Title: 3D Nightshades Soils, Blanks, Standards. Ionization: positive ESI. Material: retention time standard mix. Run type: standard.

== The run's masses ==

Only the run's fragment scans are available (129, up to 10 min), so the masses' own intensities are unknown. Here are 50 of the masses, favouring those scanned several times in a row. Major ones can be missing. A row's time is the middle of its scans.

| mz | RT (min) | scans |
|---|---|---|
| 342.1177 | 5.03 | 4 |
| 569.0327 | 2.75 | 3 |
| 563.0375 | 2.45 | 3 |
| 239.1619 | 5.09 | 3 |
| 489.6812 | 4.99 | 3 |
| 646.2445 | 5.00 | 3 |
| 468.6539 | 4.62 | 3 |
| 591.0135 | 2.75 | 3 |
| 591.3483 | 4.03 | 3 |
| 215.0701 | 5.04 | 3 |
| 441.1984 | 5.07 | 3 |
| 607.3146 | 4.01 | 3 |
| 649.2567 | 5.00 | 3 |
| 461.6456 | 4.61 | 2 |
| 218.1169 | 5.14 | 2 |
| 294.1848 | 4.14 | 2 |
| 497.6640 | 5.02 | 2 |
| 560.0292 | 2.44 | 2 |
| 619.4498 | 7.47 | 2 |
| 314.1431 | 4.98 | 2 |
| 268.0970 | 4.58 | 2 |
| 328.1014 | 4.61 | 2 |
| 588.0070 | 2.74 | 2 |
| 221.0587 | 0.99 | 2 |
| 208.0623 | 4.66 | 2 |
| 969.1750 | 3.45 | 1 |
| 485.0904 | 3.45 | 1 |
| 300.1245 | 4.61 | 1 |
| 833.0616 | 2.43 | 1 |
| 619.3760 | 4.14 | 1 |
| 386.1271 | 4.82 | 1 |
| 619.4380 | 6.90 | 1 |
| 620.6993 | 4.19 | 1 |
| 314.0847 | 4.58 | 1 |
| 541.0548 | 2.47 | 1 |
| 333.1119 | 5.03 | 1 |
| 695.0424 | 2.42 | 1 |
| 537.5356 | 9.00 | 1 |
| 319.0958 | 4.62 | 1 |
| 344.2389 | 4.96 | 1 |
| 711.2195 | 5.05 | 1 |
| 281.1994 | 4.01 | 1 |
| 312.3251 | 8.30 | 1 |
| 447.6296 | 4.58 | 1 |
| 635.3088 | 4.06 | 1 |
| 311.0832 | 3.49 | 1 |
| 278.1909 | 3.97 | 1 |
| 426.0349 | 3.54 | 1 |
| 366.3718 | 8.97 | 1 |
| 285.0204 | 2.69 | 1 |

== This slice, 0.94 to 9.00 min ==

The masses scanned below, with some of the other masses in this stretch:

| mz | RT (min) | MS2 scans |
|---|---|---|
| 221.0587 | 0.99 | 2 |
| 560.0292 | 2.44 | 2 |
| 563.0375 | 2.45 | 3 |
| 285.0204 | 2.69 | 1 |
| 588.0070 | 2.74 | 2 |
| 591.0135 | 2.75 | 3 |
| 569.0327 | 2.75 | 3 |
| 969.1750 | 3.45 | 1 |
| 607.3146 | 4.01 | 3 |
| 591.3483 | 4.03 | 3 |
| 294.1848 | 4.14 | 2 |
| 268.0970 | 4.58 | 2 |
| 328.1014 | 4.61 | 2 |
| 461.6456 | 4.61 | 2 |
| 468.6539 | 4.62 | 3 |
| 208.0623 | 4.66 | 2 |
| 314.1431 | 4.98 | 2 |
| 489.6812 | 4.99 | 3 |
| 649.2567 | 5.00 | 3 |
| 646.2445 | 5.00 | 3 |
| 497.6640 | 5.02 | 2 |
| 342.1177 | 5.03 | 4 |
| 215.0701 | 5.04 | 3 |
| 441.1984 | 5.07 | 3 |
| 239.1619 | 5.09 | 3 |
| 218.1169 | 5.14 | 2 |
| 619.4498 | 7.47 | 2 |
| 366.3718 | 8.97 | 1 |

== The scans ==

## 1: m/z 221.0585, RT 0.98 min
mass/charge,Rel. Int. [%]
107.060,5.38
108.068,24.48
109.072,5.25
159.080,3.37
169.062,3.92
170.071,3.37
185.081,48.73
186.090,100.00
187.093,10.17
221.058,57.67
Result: Ion C10H10ClN4+, likely [M+H]+ of C10H9ClN4; structure open. This scan alone may not settle the call. Confidence 0.91.
Peak assignments: 107.060 = C6H7N2+; 185.081 = C10H9N4+ (loss of HCl); 221.058 = precursor
Chance of each structure for C10H9ClN4 [M+H]+: 0.26 4-N-(6-chloropyridazin-3-yl)benzene-1,4-diamine, Nc1ccc(Nc2ccc(Cl)nn2)cc1; 0.04 4-N-(5-chloropyrimidin-2-yl)benzene-1,4-diamine, Nc1ccc(Nc2ncc(Cl)cn2)cc1; 0.03 Nc1ccc(Nc2nccc(Cl)n2)cc1 (in silico); 0.67 none of these

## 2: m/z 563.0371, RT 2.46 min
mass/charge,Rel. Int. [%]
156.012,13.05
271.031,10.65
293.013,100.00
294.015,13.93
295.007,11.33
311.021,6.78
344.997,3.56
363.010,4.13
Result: Formula candidates: C27H16O12P+ 0.08.

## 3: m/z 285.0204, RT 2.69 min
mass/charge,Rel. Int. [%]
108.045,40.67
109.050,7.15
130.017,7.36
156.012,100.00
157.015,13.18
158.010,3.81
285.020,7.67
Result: Sulfachloropyridazine, Nc1ccc(S(=O)(=O)Nc2ccc(Cl)nn2)cc1; C10H9ClN4O2S, [M+H]+. No standard was run. Confidence 0.90.
Peak assignments: 108.045 = C6H6NO+; 130.017 = C4H5ClN3+ (piece *Nc1ccc(Cl)nn1); 156.012 = C6H6NO2S+ (piece *S(=O)(=O)c1ccc(N)cc1); 285.020 = precursor
Chance of each structure for C10H9ClN4O2S [M+H]+: 0.90 Sulfachloropyridazine, Nc1ccc(S(=O)(=O)Nc2ccc(Cl)nn2)cc1; 0.04 Sulfaclozine, Nc1ccc(S(=O)(=O)Nc2cncc(Cl)n2)cc1; 0.06 none of these

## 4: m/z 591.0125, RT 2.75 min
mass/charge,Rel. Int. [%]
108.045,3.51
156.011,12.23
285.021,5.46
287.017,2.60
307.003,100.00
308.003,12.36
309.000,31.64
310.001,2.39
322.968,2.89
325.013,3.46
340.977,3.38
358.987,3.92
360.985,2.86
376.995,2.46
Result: Elutes with scan 3, and the two masses fit one molecule, C10H9ClN4O2S, as [M+H]+ there and [2M+Na]+ here. So this ion is probably C20H18Cl2N8NaO4S2+.

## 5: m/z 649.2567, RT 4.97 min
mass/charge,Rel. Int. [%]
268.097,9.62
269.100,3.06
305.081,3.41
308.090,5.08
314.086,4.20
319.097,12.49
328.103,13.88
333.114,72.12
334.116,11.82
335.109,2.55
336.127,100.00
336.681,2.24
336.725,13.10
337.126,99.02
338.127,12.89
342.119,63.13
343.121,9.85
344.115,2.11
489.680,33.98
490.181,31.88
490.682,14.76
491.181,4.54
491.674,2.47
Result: Best ion formula, uncertain: C36H38N2NaO8+. This scan alone may not settle the call. Confidence 0.82.
Peak assignments: 268.097 = C16H14NO3+; 319.097 = C20H15O4+; 333.114 = C21H17O4+

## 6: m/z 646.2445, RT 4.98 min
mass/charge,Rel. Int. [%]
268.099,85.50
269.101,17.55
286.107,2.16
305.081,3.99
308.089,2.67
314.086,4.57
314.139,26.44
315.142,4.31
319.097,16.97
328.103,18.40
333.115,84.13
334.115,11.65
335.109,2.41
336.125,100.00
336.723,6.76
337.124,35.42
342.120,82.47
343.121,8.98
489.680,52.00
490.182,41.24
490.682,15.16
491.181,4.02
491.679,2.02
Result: Formula candidates: C39H36NO8+ 0.12.

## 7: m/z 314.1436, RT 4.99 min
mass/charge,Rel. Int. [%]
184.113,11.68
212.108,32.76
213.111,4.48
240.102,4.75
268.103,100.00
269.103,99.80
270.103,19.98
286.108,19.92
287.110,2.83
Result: Reads as calcium adduct ion (CaC17H24NO2+). Confidence 0.59.

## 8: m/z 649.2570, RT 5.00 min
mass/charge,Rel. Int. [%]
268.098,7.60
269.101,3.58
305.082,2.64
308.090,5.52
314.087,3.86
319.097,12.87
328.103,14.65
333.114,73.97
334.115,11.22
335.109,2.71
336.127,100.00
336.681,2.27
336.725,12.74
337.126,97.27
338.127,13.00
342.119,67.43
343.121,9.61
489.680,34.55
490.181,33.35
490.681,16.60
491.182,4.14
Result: Best ion formula, uncertain: C36H38N2NaO8+. This scan alone may not settle the call. Confidence 0.81.
Peak assignments: 268.098 = C16H14NO3+; 319.097 = C20H15O4+; 333.114 = C21H17O4+

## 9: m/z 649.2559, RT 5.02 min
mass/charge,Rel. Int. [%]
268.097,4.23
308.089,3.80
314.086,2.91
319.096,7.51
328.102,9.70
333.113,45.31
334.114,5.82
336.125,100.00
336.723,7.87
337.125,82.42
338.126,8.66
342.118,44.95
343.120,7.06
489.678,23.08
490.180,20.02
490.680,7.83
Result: Best ion formula, uncertain: C36H38N2NaO8+. This scan alone may not settle the call. Confidence 0.83.
Peak assignments: 268.097 = C16H14NO3+

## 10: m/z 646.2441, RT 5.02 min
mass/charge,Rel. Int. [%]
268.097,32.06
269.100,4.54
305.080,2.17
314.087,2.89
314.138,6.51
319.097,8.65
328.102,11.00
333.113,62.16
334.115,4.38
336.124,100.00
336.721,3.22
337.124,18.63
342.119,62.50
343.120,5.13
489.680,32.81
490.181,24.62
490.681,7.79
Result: Formula candidates: C39H36NO8+ 0.13.

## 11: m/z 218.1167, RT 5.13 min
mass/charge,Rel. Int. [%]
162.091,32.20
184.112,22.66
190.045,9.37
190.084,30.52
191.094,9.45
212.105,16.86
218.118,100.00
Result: Ion C13H16NO2+, likely [M+H]+ of C13H15NO2; structure open. This scan alone may not settle the call. Confidence 0.78.
Peak assignments: 162.091 = C10H12NO+ (loss of C3H4O); 190.084 = C11H12NO2+ (loss of C2H4); 218.118 = precursor

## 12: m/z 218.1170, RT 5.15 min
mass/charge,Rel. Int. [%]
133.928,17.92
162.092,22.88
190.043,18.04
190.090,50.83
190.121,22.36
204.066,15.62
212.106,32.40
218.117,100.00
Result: The ion is C13H16NO2+. This scan alone may not settle the call.

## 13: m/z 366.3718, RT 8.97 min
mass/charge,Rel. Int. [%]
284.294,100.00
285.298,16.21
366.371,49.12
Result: [M+H]+ of C24H47NO; a weak lead is N-cyclohexyloctadecanamide, CCCCCCCCCCCCCCCCCC(=O)NC1CCCCC1 or something close to it. Confidence 0.66.
Peak assignments: 284.294 = C18H38NO+ (loss of C6H10); 366.371 = precursor

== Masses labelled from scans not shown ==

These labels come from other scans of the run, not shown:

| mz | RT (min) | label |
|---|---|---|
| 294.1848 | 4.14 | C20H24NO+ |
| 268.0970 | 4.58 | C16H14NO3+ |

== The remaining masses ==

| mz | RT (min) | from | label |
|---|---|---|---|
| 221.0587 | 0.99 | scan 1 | probably C10H9ClN4 [M+H]+ |
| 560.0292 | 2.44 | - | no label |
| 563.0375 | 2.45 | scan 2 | no label |
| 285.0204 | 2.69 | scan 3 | Sulfachloropyridazine, C10H9ClN4O2S [M+H]+, often an added standard |
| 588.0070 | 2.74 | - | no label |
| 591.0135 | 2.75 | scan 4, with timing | probably [2M+Na]+ of the molecule that gives 285.0204 (Sulfachloropyridazine), often an added standard |
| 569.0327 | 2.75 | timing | probably [2M+H]+ of the molecule that gives 285.0204 (Sulfachloropyridazine), often an added standard |
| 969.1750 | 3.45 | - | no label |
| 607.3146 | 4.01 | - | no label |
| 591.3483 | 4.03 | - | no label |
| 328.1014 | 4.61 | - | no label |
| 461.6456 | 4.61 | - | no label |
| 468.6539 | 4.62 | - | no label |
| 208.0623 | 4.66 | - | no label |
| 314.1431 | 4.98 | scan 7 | probably a calcium adduct ion |
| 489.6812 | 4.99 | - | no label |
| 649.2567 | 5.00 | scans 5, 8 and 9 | tentatively C36H38N2NaO8+ |
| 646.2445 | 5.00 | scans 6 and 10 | no label |
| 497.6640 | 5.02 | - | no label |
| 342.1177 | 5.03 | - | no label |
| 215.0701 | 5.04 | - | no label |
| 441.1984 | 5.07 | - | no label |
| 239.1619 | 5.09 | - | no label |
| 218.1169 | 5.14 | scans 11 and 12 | probably C13H15NO2 [M+H]+ |
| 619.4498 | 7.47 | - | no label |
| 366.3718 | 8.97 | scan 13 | tentatively N-cyclohexyloctadecanamide or an isomer, C24H47NO [M+H]+, usually a lab contaminant |

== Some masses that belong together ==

- At 2.69 min, 3 masses probably come from one molecule, Sulfachloropyridazine (C10H9ClN4O2S), often an added standard: 285.0204 [M+H]+, 569.0327 [2M+H]+ and 591.0135 [2M+Na]+.